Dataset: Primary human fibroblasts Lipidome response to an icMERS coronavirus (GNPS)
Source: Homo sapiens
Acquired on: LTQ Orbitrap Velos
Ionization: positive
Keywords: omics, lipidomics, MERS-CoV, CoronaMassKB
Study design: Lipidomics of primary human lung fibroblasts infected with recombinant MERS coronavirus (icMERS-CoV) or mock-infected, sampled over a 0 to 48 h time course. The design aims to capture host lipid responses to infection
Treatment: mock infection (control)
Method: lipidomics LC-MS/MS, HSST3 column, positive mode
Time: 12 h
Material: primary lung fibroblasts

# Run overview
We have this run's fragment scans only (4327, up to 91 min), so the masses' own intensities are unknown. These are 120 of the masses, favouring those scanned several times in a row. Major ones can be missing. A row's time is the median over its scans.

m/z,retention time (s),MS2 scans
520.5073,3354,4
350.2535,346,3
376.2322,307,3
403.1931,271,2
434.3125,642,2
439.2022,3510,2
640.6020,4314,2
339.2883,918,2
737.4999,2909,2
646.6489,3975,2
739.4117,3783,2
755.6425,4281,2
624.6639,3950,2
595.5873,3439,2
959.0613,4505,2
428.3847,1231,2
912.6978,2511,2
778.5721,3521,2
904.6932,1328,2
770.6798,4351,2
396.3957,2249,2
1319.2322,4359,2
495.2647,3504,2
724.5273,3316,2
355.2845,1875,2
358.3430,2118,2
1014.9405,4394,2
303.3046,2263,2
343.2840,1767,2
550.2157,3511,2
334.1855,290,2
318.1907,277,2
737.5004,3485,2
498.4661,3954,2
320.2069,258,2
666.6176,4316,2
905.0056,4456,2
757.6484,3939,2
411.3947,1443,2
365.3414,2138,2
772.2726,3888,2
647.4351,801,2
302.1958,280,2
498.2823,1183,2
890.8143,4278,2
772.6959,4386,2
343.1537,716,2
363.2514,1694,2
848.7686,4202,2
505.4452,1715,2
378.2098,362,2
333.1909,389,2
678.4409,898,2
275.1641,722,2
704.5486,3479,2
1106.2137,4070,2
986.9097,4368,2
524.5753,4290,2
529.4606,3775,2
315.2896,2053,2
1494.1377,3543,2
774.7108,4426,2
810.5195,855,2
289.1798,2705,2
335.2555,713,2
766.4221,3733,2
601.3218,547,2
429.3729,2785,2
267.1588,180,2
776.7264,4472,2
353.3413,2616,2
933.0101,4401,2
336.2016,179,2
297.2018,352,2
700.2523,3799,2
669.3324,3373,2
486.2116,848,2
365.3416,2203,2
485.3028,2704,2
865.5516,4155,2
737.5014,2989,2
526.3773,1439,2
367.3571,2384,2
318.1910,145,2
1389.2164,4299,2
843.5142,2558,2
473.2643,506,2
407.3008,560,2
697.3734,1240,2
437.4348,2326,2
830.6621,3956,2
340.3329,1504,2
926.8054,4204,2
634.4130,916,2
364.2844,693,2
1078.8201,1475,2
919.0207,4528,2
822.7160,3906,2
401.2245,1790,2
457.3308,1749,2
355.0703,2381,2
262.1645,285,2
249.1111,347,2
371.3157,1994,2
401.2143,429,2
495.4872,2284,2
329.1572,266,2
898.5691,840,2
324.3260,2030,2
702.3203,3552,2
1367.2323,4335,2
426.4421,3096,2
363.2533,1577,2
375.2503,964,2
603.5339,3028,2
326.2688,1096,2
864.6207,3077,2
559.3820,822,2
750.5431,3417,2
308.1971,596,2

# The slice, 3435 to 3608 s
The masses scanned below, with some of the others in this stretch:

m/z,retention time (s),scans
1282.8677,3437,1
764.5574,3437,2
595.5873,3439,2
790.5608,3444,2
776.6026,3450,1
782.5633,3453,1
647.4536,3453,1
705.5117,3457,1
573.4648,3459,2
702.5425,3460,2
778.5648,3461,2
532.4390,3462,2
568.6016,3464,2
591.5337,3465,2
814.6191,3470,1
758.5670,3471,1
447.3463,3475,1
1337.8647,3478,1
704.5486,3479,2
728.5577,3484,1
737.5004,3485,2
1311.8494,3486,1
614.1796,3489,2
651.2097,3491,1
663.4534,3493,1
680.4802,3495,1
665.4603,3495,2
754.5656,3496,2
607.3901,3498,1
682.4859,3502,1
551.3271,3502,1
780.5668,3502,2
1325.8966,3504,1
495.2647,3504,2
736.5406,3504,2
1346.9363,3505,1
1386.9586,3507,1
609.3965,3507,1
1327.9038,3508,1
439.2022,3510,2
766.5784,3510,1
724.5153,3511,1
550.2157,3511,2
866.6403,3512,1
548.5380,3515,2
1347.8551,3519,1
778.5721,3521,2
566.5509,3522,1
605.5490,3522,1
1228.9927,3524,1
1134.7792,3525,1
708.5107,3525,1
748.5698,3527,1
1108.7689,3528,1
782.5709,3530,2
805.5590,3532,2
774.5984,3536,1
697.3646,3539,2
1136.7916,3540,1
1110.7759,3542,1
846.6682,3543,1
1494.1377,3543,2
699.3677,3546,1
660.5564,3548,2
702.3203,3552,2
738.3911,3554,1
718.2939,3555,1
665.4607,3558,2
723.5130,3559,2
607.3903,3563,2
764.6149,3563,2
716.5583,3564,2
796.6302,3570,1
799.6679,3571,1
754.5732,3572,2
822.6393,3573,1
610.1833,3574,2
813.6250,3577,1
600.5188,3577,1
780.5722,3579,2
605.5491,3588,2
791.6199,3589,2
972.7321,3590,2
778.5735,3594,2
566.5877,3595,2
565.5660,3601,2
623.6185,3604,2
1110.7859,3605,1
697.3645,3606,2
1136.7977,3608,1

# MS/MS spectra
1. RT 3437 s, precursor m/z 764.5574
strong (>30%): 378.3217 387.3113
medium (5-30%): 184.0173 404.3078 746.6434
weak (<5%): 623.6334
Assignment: Tentative composition C44H79NO7P+. A better scan would help confirm this.

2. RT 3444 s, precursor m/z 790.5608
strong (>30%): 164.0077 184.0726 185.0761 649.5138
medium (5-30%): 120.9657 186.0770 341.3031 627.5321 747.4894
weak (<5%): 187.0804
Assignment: Tentative composition C42H81NO10P+. A better scan would help confirm this.
Peak formulas, by exact mass: 184.0726 C5H15NO4P+; 341.3031 C21H41O3+; 627.5321 C41H71O4+; 649.5138 C36H74O7P+

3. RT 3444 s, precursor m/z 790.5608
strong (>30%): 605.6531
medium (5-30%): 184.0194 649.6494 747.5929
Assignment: Tentative composition C42H81NO10P+. A better scan would help confirm this. Much of the strong signal is not assigned to this ion.

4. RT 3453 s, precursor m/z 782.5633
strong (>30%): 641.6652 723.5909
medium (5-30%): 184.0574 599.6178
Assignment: Ion formula C42H82NNaO8P+; adduct and structure open. A better scan would help confirm this. Much of the strong signal is not assigned to this ion.

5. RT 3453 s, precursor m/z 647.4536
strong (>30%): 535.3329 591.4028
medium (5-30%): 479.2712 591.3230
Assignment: [M+H]+ of C42H63O3P; probably Irgafos 168, CC(C)(C)c1ccc(OP(Oc2ccc(C(C)(C)C)cc2C(C)(C)C)Oc2ccc(C(C)(C)C)cc2C(C)(C)C)c(C(C)(C)C)c1 or a near isomer.
Peak formulas, by exact mass: 479.2712 C30H40O3P+; 535.3329 C34H48O3P+
Candidates for C42H63O3P [M+H]+, with the chance of each: Irgafos 168, CC(C)(C)c1ccc(OP(Oc2ccc(C(C)(C)C)cc2C(C)(C)C)Oc2ccc(C(C)(C)C)cc2C(C)(C)C)c(C(C)(C)C)c1, p=0.41; not listed, p=0.59

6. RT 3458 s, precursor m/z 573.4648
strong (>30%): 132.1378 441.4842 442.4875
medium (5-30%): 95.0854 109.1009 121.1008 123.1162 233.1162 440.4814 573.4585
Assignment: By mass alone: 132.1378 C7H18NO+, 123.1162 C9H15+, 121.1008 C9H13+, 109.1009 C8H13+, 95.0854 C7H11+. Formula: undetermined. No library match.

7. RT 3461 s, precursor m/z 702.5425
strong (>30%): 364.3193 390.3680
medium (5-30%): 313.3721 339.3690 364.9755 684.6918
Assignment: Ion formula C39H77NO7P+; adduct and structure open. Likely class: Glycerophospholipids. A better scan would help confirm this.
Peak formulas, by exact mass: 364.3193 C23H42NO2+

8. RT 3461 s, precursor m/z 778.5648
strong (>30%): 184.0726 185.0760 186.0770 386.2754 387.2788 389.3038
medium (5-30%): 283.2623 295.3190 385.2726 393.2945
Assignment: Formula: undetermined. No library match.

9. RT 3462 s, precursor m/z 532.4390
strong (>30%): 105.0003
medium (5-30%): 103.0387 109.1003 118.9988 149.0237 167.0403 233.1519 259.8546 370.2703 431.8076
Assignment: By mass alone: 109.1003 C8H13+, 103.0387 C4H7O3+. Tentative formulas, best first: C30H62NO4S+ 0.41. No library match.

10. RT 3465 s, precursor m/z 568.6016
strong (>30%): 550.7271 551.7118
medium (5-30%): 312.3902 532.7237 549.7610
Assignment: Tentative composition C37H78NO2+.

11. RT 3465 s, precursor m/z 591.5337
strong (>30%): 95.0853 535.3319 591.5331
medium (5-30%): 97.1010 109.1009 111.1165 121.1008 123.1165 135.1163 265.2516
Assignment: Tentative composition C38H71O4+.
Peak formulas, by exact mass: 95.0853 C7H11+; 97.1010 C7H13+; 109.1009 C8H13+; 111.1165 C8H15+; 121.1008 C9H13+; 123.1165 C9H15+; 135.1163 C10H15+; 265.2516 C18H33O+; 591.5331 precursor

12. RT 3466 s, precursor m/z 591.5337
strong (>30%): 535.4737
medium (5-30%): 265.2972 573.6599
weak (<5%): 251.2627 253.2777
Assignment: Tentative composition C38H71O4+.
Peak formulas, by exact mass: 535.4737 C34H63O4+ (loss of C4H8)

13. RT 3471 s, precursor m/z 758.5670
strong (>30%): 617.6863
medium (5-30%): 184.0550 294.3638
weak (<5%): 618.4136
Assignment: Tentative composition C42H81NO8P+. A better scan would help confirm this. Much of the strong signal is not assigned to this ion.

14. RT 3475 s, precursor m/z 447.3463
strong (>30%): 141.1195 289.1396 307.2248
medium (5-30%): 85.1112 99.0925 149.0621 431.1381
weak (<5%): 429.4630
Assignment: Tentative composition C28H47O4+. A better scan would help confirm this. Much of the strong signal is not assigned to this ion.

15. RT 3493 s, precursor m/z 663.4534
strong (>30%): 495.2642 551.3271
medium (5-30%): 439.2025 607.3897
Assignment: [M+H]+ of C42H63O4P; probably Tris(2,4-di-tert-butylphenyl)phosphate, CC(C)(C)c1ccc(OP(=O)(Oc2ccc(C(C)(C)C)cc2C(C)(C)C)Oc2ccc(C(C)(C)C)cc2C(C)(C)C)c(C(C)(C)C)c1 or a near isomer. Likely class: Organic phosphoric acids and derivatives.
Peak formulas, by exact mass: 439.2025 C26H32O4P+; 495.2642 C30H40O4P+; 551.3271 C34H48O4P+; 607.3897 C38H56O4P+ (loss of C4H8)
Candidates for C42H63O4P [M+H]+, with the chance of each: Tris(2,4-di-tert-butylphenyl)phosphate, CC(C)(C)c1ccc(OP(=O)(Oc2ccc(C(C)(C)C)cc2C(C)(C)C)Oc2ccc(C(C)(C)C)cc2C(C)(C)C)c(C(C)(C)C)c1, p=0.40; tris(3,5-ditert-butylphenyl) phosphate, CC(C)(C)c1cc(OP(=O)(Oc2cc(C(C)(C)C)cc(C(C)(C)C)c2)Oc2cc(C(C)(C)C)cc(C(C)(C)C)c2)cc(C(C)(C)C)c1, p=0.04; not listed, p=0.56

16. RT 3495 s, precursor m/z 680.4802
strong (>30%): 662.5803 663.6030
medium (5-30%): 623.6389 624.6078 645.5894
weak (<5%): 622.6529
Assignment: Tentative composition C42H67NO4P+. This ion alone may not settle the call. Much of the strong signal is not assigned to this ion.

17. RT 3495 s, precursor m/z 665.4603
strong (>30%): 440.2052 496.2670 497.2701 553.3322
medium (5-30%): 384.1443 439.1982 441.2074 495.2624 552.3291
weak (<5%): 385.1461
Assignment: Tentative composition C42H64O4P+. What was isolated is the M+2 isotope of that ion.

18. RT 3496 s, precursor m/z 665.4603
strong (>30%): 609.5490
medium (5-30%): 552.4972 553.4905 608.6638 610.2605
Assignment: Tentative composition C42H64O4P+. What was isolated is the M+2 isotope of that ion.

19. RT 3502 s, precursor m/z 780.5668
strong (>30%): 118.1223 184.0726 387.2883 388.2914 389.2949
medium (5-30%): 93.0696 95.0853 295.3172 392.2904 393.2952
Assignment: By mass alone: 118.1223 C6H16NO+, 95.0853 C7H11+, 93.0696 C7H9+. Formula: undetermined. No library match.

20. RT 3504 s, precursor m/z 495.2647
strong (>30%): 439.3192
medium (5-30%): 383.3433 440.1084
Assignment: Ion formula C30H40O4P+; adduct and structure open. A better scan would help confirm this. Much of the strong signal is not assigned to this ion.

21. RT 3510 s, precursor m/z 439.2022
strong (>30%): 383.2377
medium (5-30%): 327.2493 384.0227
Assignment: Tentative composition C26H32O4P+. A better scan would help confirm this. Much of the strong signal is not assigned to this ion.

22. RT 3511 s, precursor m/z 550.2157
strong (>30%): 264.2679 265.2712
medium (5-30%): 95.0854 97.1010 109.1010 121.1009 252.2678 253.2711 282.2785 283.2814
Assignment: Likely siloxane background ion. A better scan would help confirm this.

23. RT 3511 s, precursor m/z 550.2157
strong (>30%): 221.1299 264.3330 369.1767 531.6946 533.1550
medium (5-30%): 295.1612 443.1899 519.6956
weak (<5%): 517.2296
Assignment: Likely siloxane background ion. A better scan would help confirm this.

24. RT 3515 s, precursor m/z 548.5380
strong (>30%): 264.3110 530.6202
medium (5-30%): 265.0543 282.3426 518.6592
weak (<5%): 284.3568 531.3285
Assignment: Ion formula C36H70NO2+; adduct and structure open. A better scan would help confirm this. Much of the strong signal is not assigned to this ion.

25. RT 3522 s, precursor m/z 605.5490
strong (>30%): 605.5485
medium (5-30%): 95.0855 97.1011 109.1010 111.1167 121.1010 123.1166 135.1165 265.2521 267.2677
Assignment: Ion formula C39H73O4+; adduct and structure open.
Peak formulas, by exact mass: 95.0855 C7H11+; 97.1011 C7H13+; 109.1010 C8H13+; 111.1167 C8H15+; 121.1010 C9H13+; 123.1166 C9H15+; 135.1165 C10H15+; 265.2521 C18H33O+; 267.2677 C18H35O+; 605.5485 precursor

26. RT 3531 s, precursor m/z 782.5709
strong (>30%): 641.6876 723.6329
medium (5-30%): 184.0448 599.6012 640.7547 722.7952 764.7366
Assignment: Tentative composition C44H81NO8P+. Much of the strong signal is not assigned to this ion.

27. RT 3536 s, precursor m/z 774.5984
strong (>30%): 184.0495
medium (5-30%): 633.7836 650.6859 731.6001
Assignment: Tentative composition C43H85NO8P+.

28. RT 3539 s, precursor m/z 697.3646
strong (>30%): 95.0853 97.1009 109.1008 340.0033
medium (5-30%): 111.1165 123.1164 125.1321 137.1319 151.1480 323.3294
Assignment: By mass alone: 151.1480 C11H19+, 137.1319 C10H17+, 125.1321 C9H17+, 123.1164 C9H15+, 111.1165 C8H15+, 109.1008 C8H13+, 97.1009 C7H13+, 95.0853 C7H11+. Formula: undetermined. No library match.

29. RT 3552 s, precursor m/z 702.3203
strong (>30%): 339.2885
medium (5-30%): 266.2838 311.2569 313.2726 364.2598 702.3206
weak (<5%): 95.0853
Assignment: Tentative formulas, best first: C31H54NNaO13P+ 0.10. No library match.

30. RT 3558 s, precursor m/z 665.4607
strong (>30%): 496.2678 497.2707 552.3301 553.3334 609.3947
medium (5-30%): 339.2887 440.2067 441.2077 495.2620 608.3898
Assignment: Tentative composition C42H64O4P+. What was isolated is the M+2 isotope of that ion.

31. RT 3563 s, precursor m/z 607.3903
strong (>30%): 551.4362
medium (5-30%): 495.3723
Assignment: Tentative composition C38H56O4P+. A better scan would help confirm this. Much of the strong signal is not assigned to this ion.

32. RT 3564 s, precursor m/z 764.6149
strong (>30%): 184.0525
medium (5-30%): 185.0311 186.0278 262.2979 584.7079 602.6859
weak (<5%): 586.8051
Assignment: Tentative composition C42H87NO8P+.
Peak formulas, by exact mass: 185.0311 C7H7NO5+•

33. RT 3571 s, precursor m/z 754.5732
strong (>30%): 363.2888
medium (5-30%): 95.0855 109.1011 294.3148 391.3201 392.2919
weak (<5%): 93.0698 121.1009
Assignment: Ion formula C43H81NO7P+; adduct and structure open. Likely class: Glycerophospholipids.
Peak formulas, by exact mass: 93.0698 C7H9+; 95.0855 C7H11+; 109.1011 C8H13+; 121.1009 C9H13+; 294.3148 C20H40N+; 363.2888 C23H39O3+; 391.3201 C25H43O3+

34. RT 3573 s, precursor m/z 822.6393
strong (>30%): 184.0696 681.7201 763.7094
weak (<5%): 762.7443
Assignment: Tentative composition C48H89NO7P+. Much of the strong signal is not assigned to this ion.

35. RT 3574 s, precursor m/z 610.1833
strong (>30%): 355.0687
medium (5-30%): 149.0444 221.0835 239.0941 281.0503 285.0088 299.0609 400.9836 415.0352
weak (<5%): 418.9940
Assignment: Likely siloxane background ion.

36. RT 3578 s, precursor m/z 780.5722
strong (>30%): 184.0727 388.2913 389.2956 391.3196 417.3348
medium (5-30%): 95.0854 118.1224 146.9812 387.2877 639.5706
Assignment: By mass alone: 118.1224 C6H16NO+, 95.0854 C7H11+. Formula: undetermined. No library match.

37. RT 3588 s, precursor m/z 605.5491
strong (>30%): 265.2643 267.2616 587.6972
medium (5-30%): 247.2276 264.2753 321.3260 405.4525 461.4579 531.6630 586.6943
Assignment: Ion formula C39H73O4+; adduct and structure open. A better scan would help confirm this.

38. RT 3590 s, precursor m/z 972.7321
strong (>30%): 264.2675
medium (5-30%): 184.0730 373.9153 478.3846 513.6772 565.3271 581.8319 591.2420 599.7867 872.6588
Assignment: Probably Hex2Cer 42:2;O2, C54H101NO13, as [M+H]+.
Peak formulas, by exact mass: 264.2675 C18H34N+; 872.6588 C52H90NO9+

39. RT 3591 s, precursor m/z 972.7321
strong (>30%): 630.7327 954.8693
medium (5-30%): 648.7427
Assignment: Tentative composition C54H102NO13+. A better scan would help confirm this. Much of the strong signal is not assigned to this ion.

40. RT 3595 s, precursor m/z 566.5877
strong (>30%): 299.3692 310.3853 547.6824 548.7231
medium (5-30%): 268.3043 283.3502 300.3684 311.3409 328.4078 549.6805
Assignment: Ion formula C37H76NO2+; adduct and structure open. A better scan would help confirm this.

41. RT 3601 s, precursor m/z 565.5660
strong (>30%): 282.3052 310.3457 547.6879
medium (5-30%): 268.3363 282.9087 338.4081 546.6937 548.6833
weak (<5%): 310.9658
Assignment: Ion formula C36H73N2O2+; adduct and structure open. A better scan would help confirm this.

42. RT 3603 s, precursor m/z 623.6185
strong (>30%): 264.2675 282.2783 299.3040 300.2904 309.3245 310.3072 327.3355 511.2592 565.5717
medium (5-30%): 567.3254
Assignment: Formula: undetermined. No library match.

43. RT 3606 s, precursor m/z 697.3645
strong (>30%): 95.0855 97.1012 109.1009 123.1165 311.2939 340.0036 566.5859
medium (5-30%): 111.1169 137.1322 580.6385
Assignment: By mass alone: 137.1322 C10H17+, 123.1165 C9H15+, 111.1169 C8H15+, 109.1009 C8H13+, 97.1012 C7H13+, 95.0855 C7H11+. Formula: undetermined. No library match.

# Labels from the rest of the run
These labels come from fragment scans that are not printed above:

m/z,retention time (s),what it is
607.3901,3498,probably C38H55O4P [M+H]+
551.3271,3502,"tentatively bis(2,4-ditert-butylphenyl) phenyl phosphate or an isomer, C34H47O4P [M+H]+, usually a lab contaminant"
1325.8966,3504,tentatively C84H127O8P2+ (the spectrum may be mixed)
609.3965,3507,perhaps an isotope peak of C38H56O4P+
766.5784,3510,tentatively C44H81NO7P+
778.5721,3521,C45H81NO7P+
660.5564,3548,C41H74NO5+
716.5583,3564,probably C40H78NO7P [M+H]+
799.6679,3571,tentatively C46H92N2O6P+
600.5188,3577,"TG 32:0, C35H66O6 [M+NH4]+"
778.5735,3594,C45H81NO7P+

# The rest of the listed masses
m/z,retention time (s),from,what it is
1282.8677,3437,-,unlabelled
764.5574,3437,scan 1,tentatively C44H79NO7P+
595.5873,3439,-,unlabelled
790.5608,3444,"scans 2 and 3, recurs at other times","tentatively C42H81NO10P+ (perhaps background, or a peak's tail)"
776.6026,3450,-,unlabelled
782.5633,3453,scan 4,probably C42H82NNaO8P+ (the spectrum may be mixed)
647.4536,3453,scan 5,"likely Irgafos 168 or an isomer, C42H63O3P [M+H]+, usually a lab contaminant"
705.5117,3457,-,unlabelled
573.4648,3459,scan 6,unlabelled
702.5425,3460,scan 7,probably C39H77NO7P+
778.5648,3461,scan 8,unlabelled
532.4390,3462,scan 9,unlabelled
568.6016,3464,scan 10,tentatively C37H78NO2+
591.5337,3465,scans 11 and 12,tentatively C38H71O4+
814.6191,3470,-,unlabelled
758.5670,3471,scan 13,tentatively C42H81NO8P+ (the spectrum may be mixed)
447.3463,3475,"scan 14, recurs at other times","tentatively C28H47O4+ (the spectrum may be mixed) (perhaps background, or a peak's tail)"
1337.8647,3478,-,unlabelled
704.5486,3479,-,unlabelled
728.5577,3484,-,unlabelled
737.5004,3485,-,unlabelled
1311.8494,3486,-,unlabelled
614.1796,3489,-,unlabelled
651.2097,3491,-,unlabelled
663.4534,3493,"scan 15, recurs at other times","likely Tris(2,4-di-tert-butylphenyl)phosphate or an isomer, C42H63O4P [M+H]+, usually a lab contaminant (perhaps background, or a peak's tail)"
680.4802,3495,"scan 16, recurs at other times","tentatively C42H67NO4P+ (the spectrum may be mixed) (perhaps background, or a peak's tail)"
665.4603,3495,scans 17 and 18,perhaps an isotope peak of C42H64O4P+
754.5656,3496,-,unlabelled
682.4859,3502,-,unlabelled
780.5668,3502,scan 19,unlabelled
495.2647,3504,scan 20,probably C30H40O4P+ (the spectrum may be mixed)
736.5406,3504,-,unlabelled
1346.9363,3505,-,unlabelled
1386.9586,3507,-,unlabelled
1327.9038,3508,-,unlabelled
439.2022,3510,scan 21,tentatively C26H32O4P+ (the spectrum may be mixed)
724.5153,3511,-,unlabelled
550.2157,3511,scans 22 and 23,probably a siloxane background ion
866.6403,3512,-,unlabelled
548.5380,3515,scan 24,probably C36H70NO2+ (the spectrum may be mixed)
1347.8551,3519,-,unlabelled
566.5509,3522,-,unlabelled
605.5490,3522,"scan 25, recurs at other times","C39H73O4+ (perhaps background, or a peak's tail)"
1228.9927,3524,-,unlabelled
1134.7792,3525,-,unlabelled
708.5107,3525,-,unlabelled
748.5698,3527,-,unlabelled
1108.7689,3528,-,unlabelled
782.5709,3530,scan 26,tentatively C44H81NO8P+ (the spectrum may be mixed)
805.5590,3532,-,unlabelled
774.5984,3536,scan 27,tentatively C43H85NO8P+
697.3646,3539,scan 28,unlabelled
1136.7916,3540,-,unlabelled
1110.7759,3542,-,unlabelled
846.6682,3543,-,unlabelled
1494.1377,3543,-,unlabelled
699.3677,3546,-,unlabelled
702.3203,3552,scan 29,unlabelled
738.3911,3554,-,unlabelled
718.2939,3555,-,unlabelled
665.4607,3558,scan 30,perhaps an isotope peak of C42H64O4P+
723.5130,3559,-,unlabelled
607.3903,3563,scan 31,tentatively C38H56O4P+ (the spectrum may be mixed)
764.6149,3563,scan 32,tentatively C42H87NO8P+
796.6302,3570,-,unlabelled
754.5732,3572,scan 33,C43H81NO7P+
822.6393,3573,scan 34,tentatively C48H89NO7P+ (the spectrum may be mixed)
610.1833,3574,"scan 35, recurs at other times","probably a siloxane background ion (perhaps background, or a peak's tail)"
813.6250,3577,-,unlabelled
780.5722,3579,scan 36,unlabelled
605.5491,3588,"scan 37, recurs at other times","probably C39H73O4+ (perhaps background, or a peak's tail)"
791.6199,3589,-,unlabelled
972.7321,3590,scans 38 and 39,"likely Hex2Cer 42:2;O2, C54H101NO13 [M+H]+"
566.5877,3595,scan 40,probably C37H76NO2+
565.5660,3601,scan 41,probably C36H73N2O2+
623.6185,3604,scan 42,unlabelled
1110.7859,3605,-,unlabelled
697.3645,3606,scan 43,unlabelled
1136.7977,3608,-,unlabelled